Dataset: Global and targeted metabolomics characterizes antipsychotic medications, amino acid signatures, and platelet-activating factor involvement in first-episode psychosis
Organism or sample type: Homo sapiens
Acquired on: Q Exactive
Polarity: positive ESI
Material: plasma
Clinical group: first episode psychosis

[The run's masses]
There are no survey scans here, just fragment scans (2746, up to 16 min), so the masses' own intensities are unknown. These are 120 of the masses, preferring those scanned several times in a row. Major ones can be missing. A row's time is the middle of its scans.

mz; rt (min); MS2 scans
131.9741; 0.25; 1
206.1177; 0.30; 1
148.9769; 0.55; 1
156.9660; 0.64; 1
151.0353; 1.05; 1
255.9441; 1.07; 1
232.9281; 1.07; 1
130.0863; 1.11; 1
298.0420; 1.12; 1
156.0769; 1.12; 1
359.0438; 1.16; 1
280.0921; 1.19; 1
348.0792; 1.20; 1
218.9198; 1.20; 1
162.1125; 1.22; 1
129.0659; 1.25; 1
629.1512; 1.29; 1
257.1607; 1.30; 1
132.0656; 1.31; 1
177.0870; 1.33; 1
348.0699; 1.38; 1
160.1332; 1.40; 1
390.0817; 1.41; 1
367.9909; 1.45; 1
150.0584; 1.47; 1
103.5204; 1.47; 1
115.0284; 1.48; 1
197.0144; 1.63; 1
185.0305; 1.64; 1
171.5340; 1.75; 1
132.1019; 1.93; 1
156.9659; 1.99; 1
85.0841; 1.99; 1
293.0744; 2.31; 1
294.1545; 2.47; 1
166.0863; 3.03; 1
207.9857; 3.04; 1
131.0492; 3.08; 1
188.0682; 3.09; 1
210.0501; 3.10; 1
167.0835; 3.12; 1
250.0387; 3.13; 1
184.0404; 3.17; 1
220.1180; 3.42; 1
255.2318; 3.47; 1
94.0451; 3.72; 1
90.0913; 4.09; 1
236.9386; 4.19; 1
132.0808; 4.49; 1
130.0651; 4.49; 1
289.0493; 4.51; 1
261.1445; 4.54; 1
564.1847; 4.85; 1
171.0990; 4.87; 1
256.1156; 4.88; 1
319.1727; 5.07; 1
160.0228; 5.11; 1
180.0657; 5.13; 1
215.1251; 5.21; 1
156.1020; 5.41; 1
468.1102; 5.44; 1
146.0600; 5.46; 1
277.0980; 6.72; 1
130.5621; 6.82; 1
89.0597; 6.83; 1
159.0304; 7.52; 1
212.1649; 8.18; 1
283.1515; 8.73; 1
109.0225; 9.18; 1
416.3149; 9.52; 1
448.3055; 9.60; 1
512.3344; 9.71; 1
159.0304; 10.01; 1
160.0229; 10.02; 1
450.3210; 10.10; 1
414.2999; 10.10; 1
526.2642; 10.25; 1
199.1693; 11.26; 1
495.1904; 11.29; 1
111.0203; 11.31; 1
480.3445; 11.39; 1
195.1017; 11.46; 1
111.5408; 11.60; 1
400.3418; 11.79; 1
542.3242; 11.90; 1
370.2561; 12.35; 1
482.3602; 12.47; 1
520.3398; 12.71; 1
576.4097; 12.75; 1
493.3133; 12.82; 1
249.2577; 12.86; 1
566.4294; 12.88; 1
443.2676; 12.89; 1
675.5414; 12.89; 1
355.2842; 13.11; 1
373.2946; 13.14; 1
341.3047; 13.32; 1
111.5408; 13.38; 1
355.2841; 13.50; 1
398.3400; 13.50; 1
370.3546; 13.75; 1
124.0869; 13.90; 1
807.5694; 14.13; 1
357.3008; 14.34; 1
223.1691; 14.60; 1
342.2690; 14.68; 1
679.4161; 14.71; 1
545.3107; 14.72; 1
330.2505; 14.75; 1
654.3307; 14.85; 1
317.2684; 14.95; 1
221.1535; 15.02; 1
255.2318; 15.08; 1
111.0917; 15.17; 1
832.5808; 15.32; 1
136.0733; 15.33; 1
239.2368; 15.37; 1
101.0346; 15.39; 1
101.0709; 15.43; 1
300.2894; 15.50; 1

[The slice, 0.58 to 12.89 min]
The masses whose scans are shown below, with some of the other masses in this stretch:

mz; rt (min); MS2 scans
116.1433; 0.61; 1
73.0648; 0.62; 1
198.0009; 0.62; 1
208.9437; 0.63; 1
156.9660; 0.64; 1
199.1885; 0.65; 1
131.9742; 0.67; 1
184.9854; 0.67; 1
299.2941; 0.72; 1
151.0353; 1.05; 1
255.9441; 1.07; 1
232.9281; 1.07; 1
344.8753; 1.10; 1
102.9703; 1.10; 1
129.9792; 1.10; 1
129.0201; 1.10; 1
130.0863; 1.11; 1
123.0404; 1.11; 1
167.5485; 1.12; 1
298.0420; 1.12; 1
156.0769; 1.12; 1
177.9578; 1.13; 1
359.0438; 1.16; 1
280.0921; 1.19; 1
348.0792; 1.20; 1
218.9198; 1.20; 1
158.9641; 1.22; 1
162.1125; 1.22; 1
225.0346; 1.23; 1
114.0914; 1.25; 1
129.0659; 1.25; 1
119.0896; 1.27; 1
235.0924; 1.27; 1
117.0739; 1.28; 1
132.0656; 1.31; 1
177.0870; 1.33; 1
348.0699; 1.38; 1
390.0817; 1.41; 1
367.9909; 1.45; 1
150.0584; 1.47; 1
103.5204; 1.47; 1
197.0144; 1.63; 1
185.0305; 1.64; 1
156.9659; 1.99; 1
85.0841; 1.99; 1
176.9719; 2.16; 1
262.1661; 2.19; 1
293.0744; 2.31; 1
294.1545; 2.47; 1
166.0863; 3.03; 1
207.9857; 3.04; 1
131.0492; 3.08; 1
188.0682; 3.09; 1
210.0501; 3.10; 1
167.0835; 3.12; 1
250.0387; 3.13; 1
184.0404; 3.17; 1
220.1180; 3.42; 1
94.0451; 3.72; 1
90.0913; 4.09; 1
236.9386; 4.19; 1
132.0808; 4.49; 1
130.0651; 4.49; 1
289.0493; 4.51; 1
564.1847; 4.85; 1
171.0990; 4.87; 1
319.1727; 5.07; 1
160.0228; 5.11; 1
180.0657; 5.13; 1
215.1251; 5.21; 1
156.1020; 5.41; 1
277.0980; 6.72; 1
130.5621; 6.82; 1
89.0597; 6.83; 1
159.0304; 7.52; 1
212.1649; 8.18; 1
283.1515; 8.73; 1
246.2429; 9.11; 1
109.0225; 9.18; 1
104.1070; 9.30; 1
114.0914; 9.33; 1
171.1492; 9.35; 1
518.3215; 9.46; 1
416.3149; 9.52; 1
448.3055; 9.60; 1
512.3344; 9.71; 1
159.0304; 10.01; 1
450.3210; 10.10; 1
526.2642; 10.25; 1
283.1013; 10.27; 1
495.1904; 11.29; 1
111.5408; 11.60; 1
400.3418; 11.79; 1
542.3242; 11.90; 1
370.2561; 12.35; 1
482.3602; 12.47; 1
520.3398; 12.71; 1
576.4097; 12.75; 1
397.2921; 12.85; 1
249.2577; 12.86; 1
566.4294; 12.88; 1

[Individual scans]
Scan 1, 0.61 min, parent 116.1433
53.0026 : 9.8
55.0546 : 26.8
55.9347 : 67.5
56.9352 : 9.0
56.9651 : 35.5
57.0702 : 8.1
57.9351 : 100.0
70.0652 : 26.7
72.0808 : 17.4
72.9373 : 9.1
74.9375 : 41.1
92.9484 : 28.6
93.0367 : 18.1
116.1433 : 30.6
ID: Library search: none. No confident formula. Low-mass fragments fit 72.0808 C4H10N+, 57.0702 C4H9+.

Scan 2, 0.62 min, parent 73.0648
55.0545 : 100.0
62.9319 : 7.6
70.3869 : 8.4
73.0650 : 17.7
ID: Ion formula C4H9O+; adduct and structure open.
Assigned peaks:
55.0545 = C4H7+ loss of H2O
73.0650 = precursor
Candidates for C4H8O [M+H]+, with the chance of each:
2-methylpropanal, CC(C)C=O: 6%
Butanone, CCC(C)=O: 6%
Butanal, CCCC=O: 3%
none of these: 85%

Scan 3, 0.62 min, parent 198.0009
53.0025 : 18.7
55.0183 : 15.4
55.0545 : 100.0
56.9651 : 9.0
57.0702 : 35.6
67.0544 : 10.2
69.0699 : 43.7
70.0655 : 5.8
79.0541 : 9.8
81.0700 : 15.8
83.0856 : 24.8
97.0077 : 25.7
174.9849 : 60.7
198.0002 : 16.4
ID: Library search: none. No confident formula.

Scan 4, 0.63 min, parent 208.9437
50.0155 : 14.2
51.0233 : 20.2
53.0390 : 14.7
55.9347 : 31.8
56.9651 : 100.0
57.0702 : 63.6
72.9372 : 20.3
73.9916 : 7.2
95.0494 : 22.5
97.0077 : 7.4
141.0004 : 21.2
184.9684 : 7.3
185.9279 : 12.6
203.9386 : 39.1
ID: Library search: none. No confident formula.

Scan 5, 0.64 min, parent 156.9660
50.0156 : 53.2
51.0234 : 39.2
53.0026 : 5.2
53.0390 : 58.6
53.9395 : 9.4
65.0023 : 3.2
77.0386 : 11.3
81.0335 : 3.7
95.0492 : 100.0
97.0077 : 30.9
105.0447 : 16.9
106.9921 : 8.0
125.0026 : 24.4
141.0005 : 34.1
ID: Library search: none. No confident formula.

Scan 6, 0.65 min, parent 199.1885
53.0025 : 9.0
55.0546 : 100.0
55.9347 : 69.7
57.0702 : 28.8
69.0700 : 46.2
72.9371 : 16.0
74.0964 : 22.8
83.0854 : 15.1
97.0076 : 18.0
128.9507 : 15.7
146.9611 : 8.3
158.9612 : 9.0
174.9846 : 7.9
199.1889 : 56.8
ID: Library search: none. No confident formula. Low-mass fragments fit 74.0964 C4H12N+.

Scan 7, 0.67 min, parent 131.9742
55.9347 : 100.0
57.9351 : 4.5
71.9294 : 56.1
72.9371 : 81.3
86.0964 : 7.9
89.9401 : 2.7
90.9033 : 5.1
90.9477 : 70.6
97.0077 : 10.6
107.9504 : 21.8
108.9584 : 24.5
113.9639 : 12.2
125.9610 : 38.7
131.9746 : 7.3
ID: Likely inorganic or metal-containing ion.

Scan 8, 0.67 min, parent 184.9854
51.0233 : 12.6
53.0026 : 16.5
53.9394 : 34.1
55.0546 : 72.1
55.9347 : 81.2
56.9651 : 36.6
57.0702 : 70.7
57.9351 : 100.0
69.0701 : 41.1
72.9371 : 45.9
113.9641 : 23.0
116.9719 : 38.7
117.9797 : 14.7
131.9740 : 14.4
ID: Likely inorganic or metal-containing ion.

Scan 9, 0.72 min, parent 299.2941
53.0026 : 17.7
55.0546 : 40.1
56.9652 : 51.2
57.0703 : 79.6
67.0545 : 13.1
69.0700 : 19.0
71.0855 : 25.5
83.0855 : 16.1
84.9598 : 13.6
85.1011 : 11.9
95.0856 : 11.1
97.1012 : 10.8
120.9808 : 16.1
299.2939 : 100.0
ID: C19H39O2+; most likely C19H38O2 as [M+H]+. No structure assigned.
Assigned peaks:
55.0546 = C4H7+
57.0703 = C4H9+
67.0545 = C5H7+
69.0700 = C5H9+
71.0855 = C5H11+
83.0855 = C6H11+
85.1011 = C6H13+
95.0856 = C7H11+
97.1012 = C7H13+
299.2939 = precursor

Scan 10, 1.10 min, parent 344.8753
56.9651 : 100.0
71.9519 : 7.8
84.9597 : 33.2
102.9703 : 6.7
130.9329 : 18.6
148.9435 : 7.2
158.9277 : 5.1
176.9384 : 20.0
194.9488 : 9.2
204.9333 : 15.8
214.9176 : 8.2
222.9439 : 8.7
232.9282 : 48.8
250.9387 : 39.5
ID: Likely inorganic or metal-containing ion.

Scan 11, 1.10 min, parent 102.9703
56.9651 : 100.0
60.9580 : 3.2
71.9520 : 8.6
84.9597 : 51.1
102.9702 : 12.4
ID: Likely inorganic or metal-containing ion.

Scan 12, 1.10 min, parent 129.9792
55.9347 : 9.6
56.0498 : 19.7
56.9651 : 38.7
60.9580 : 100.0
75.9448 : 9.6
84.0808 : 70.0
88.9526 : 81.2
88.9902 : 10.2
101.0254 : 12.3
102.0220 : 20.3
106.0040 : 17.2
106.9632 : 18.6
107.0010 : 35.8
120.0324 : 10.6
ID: Reads as nickel adduct ion (NiC3H6NO+). A better scan would help confirm this.

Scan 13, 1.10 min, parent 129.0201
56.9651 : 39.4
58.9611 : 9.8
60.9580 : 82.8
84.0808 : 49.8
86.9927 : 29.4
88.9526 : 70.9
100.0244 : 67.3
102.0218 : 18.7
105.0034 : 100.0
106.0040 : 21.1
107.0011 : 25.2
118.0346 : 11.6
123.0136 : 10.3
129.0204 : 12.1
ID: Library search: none. No confident formula. Losses from the precursor: C5H8 to 60.9580.

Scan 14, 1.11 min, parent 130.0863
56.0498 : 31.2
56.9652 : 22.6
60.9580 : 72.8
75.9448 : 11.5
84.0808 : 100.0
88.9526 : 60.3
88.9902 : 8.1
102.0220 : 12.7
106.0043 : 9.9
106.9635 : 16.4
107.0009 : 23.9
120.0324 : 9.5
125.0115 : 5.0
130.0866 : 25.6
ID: [M+H]+ of C6H11NO2, probably Pipecolic acid, O=C(O)C1CCCCN1. Some main peaks are unassigned, so the spectrum may be mixed.

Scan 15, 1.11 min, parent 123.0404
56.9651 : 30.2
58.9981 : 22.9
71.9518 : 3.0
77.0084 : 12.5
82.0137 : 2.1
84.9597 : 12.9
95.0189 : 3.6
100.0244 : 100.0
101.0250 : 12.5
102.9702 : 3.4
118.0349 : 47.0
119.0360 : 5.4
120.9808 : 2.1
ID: Reads as magnesium adduct ion (MgC4H7N2O+).

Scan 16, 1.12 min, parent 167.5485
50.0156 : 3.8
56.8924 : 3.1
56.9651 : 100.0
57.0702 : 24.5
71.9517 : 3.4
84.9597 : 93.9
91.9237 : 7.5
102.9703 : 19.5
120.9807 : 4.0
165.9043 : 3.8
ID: Likely inorganic or metal-containing ion.

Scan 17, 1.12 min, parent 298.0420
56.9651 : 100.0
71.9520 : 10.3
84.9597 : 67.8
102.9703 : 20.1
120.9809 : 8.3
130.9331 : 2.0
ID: Likely inorganic or metal-containing ion.

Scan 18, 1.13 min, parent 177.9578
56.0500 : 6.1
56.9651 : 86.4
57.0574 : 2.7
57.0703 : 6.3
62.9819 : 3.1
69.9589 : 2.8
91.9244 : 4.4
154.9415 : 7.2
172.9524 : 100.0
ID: Likely inorganic or metal-containing ion.

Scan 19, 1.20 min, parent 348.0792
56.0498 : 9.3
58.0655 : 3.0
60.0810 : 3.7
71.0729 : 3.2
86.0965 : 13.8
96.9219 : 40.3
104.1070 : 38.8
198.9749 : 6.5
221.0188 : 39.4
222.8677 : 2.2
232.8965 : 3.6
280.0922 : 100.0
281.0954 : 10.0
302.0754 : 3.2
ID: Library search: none. No confident formula. Low-mass fragments fit 104.1070 C5H14NO+, 86.0965 C5H12N+, 56.0498 C3H6N+. Commonly read as 104.1070 (choline), though other structures fit.

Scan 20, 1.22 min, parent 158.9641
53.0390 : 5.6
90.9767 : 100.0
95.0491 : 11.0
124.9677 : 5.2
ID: Likely salt cluster ion.

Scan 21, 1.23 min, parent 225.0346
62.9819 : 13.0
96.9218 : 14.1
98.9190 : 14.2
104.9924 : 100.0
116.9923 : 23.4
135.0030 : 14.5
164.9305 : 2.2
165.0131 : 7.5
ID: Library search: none. Tentative formulas, best first: C7H14O4PS+, score 0.20; C5H9N2O8+, score 0.15. Losses from the precursor: C6H10O5 to 62.9819.

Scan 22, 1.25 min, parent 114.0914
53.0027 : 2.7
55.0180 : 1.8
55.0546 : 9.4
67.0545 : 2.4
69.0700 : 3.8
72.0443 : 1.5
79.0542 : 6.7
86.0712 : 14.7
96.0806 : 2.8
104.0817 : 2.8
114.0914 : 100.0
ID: Ion formula C6H12NO+; adduct and structure open.
Assigned peaks:
53.0027 = C3HO+
55.0180 = C3H3O+ loss of C3H9N
55.0546 = C4H7+ loss of C2H5NO
67.0545 = C5H7+ loss of CH5NO
69.0700 = C5H9+ loss of CH3NO
72.0443 = C3H6NO+ loss of C3H6
79.0542 = C6H7+ loss of H2O + NH3
96.0806 = C6H10N+ loss of H2O
114.0914 = precursor

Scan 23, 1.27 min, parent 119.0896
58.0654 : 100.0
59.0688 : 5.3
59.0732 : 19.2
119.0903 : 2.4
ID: Ion formula C5H12NO2+; adduct and structure open. What was isolated is the M+1 isotope of that ion.

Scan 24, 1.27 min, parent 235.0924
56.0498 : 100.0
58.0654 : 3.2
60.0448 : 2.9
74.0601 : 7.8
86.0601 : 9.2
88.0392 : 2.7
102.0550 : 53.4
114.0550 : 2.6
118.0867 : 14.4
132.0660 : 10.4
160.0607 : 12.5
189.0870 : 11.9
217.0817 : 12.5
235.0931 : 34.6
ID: [M+H]+ of C8H14N2O6, probably Ethylenediaminetriacetic acid, O=C(O)CNCCN(CC(=O)O)CC(=O)O.
Assigned peaks:
56.0498 = C3H6N+
74.0601 = C3H8NO+
86.0601 = C4H8NO+
102.0550 = C4H8NO2+ (*CCNCC(=O)O)
118.0867 = C5H12NO2+
132.0660 = C5H10NO3+
160.0607 = C6H10NO4+ (*CCN(CC(=O)O)CC(=O)O)
189.0870 = C7H13N2O4+ loss of CH2O2
217.0817 = C8H13N2O5+ loss of H2O
235.0931 = precursor
Candidates for C8H14N2O6 [M+H]+, with the chance of each:
Ethylenediaminetriacetic acid, O=C(O)CNCCN(CC(=O)O)CC(=O)O: 71%
none of these: 29%

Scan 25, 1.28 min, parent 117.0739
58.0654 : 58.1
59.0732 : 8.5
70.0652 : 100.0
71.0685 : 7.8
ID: [M+H]+ of C5H9NO2, probably Proline, O=C(O)C1CCCN1. What was isolated is the M+1 isotope of that ion.

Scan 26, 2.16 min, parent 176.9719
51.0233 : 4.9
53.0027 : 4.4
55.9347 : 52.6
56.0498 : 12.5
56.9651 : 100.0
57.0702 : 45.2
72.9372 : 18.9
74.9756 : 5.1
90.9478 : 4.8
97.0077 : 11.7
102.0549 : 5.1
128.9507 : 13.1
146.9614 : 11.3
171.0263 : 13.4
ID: Likely inorganic or metal-containing ion.

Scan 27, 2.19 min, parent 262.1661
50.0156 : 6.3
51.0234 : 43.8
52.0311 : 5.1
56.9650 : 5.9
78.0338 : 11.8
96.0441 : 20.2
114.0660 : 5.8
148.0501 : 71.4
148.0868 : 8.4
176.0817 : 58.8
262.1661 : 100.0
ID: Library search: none. Tentative formulas, best first: C13H20N5O+, score 0.73. Top candidate: [M+H]+ of C13H19N5O. Assuming C13H20N5O+: peaks explained: 176.0817 C9H10N3O+, 148.0868 C8H10N3+, 148.0501 C7H6N3O+, 114.0660 C4H8N3O+, 96.0441 C5H6NO+, 78.0338 C5H4N+, 51.0234 C4H3+.

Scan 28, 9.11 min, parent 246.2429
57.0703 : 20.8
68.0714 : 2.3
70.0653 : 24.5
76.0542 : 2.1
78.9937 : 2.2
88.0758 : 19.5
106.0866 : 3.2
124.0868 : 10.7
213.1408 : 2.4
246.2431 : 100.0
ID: Ion formula C14H32NO2+; adduct and structure open.
Assigned peaks:
57.0703 = C4H9+
246.2431 = precursor

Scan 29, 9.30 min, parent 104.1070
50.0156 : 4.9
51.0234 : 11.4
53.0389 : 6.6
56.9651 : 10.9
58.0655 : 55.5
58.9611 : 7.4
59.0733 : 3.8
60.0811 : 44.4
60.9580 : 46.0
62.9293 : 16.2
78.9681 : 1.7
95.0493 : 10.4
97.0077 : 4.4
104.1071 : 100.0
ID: Ion formula C5H14NO+; adduct and structure open. May be an in-source fragment.
Assigned peaks:
53.0389 = C4H5+
58.0655 = C3H8N+ loss of C2H6O
60.0811 = C3H10N+ loss of C2H4O
104.1071 = precursor

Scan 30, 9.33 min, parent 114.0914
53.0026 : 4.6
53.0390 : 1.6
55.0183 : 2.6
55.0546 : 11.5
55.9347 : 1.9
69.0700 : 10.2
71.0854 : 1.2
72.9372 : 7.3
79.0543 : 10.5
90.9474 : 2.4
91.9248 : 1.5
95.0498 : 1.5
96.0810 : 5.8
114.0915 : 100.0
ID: Ion formula C6H12NO+; adduct and structure open.
Assigned peaks:
53.0026 = C3HO+
53.0390 = C4H5+ loss of C2H7NO
55.0183 = C3H3O+ loss of C3H9N
55.0546 = C4H7+ loss of C2H5NO
69.0700 = C5H9+ loss of CH3NO
71.0854 = C5H11+ loss of HNCO
79.0543 = C6H7+ loss of H2O + NH3
96.0810 = C6H10N+ loss of H2O
114.0915 = precursor

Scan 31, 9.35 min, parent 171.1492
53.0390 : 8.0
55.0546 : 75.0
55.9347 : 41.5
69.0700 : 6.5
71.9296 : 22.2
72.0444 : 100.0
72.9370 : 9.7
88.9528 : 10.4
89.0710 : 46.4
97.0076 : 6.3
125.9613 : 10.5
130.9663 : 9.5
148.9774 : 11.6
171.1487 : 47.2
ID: C9H19N2O+; most likely C9H18N2O as [M+H]+. No structure assigned.
Assigned peaks:
53.0390 = C4H5+
55.0546 = C4H7+
69.0700 = C5H9+
72.0444 = C3H6NO+ loss of C6H13N
89.0710 = C3H9N2O+ loss of C6H10
171.1487 = precursor
Candidates for C9H18N2O [M+H]+, with the chance of each:
3-Cyclohexyl-1,1-dimethylurea, CN(C)C(=O)NC1CCCCC1: 30%
N,N,4,4,6-pentamethyl-5,6-dihydro-1,3-oxazin-2-amine, CC1CC(C)(C)N=C(N(C)C)O1: 3%
none of these: 67%

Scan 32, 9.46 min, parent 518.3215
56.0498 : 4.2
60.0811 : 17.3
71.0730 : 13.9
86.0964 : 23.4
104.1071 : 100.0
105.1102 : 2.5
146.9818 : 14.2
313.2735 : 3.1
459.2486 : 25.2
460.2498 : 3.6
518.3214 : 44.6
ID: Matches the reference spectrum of LPC 16:0: C24H50NO7P, ion [M+Na]+.
Assigned peaks:
60.0811 = C3H10N+
86.0964 = C5H12N+
104.1071 = C5H14NO+
146.9818 = C2H5NaO4P+
313.2735 = C19H37O3+
459.2486 = C21H41NaO7P+ loss of C3H9N
518.3214 = precursor

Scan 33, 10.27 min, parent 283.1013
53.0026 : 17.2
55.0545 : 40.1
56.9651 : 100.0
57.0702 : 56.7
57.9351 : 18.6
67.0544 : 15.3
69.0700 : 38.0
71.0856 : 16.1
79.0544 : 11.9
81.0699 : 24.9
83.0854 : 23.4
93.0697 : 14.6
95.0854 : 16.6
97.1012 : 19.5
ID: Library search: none. No confident formula. Low-mass fragments fit 97.1012 C7H13+, 95.0854 C7H11+, 93.0697 C7H9+, 83.0854 C6H11+, 81.0699 C6H9+, 79.0544 C6H7+, 71.0856 C5H11+, 69.0700 C5H9+, 67.0544 C5H7+, 57.0702 C4H9+, 55.0545 C4H7+.

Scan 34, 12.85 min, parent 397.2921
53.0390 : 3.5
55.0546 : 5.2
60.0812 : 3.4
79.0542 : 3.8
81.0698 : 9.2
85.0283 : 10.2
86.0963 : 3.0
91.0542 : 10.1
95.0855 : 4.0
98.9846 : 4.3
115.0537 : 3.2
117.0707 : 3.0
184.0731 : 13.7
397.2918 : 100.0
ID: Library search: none. No confident formula. Low-mass fragments fit 115.0537 C9H7+, 95.0855 C7H11+, 91.0542 C7H7+, 86.0963 C5H12N+, 85.0283 C4H5O2+, 81.0698 C6H9+, 79.0542 C6H7+, 60.0812 C3H10N+, 55.0546 C4H7+, 53.0390 C4H5+. Commonly read as 91.0542 (benzyl or tropylium), 85.0283 (the acylcarnitine marker), though other structures fit.

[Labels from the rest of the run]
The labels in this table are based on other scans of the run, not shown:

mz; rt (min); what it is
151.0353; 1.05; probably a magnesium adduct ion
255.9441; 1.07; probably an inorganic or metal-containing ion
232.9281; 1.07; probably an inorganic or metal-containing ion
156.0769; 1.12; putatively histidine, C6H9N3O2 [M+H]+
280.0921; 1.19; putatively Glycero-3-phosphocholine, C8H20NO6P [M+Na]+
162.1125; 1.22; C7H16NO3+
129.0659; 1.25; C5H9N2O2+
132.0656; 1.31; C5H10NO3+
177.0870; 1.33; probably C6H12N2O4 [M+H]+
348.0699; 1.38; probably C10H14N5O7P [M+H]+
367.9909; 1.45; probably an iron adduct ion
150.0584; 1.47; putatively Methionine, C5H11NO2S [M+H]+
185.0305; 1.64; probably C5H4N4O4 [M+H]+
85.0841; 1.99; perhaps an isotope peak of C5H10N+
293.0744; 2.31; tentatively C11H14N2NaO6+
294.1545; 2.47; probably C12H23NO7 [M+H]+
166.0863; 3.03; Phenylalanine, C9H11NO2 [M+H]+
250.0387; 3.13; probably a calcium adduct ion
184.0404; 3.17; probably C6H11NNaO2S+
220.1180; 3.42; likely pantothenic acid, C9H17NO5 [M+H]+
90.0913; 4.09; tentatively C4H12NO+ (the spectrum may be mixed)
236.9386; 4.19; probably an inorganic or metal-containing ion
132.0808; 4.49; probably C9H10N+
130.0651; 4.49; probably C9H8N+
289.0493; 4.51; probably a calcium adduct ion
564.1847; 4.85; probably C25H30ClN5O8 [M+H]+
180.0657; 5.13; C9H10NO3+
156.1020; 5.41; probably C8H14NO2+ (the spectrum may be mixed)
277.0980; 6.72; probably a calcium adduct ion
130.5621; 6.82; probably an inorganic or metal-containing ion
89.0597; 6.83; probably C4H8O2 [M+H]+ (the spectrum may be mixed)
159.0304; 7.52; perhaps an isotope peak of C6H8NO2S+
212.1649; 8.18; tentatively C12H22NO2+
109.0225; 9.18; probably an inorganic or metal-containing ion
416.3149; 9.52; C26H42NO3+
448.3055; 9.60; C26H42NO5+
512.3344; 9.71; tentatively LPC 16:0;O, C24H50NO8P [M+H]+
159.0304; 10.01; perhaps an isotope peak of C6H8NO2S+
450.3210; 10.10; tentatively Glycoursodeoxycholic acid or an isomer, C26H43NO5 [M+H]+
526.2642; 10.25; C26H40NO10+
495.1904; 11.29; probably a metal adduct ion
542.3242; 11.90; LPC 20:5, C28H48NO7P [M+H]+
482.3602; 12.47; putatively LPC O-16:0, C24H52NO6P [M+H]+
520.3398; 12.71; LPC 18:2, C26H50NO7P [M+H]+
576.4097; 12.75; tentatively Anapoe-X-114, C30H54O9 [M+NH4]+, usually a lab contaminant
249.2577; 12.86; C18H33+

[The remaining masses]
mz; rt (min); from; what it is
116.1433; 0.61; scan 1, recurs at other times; unknown (perhaps background, or a peak's tail)
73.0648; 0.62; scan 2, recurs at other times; C4H9O+ (perhaps background, or a peak's tail)
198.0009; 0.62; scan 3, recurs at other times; unknown (perhaps background, or a peak's tail)
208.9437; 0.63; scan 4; unknown
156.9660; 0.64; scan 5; unknown
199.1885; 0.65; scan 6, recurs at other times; unknown (perhaps background, or a peak's tail)
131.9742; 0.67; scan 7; probably an inorganic or metal-containing ion
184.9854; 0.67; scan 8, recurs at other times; probably an inorganic or metal-containing ion (perhaps background, or a peak's tail)
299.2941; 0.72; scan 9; probably C19H38O2 [M+H]+
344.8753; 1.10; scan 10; probably an inorganic or metal-containing ion
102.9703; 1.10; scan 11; probably an inorganic or metal-containing ion
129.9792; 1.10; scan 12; probably a nickel adduct ion
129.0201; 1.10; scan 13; unknown
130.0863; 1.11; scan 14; likely Pipecolic acid, C6H11NO2 [M+H]+ (the spectrum may be mixed)
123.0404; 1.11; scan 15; probably a magnesium adduct ion
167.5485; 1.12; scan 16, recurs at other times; probably an inorganic or metal-containing ion (perhaps background, or a peak's tail)
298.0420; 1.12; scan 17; probably an inorganic or metal-containing ion
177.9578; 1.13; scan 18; probably an inorganic or metal-containing ion
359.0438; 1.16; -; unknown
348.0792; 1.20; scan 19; unknown
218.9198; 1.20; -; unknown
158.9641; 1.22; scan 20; probably a salt cluster ion
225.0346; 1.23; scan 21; unknown
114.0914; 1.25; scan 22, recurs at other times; C6H12NO+ (perhaps background, or a peak's tail)
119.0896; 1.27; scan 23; perhaps an isotope peak of C5H12NO2+
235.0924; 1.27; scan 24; likely Ethylenediaminetriacetic acid, C8H14N2O6 [M+H]+
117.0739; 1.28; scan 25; perhaps an isotope peak of C5H10NO2+
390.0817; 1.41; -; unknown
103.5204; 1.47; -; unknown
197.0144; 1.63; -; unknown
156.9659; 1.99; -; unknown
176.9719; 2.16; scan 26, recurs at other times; probably an inorganic or metal-containing ion (perhaps background, or a peak's tail)
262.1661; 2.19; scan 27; unknown
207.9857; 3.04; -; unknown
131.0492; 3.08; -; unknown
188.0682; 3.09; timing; probably [M+Na]+ of the molecule that gives 166.0863 (Phenylalanine)
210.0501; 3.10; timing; probably [M+2Na-H]+ of the molecule that gives 166.0863 (Phenylalanine)
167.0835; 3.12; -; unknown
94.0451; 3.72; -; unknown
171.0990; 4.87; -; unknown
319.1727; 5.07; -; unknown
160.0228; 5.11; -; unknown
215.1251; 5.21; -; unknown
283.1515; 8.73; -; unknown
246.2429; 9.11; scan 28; C14H32NO2+
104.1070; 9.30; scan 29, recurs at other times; C5H14NO+ (perhaps background, or a peak's tail)
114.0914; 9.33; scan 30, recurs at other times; C6H12NO+ (perhaps background, or a peak's tail)
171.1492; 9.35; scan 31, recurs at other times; probably C9H18N2O [M+H]+ (perhaps background, or a peak's tail)
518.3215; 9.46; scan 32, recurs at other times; putatively LPC 16:0, C24H50NO7P [M+Na]+ (perhaps background, or a peak's tail)
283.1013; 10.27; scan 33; unknown
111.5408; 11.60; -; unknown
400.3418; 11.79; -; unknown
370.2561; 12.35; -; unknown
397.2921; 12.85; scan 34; unknown
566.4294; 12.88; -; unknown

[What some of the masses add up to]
- At 3.03 min, 3 masses probably come from one molecule, Phenylalanine (C9H11NO2): 166.0863 [M+H]+, 188.0682 [M+Na]+ and 210.0501 [M+2Na-H]+.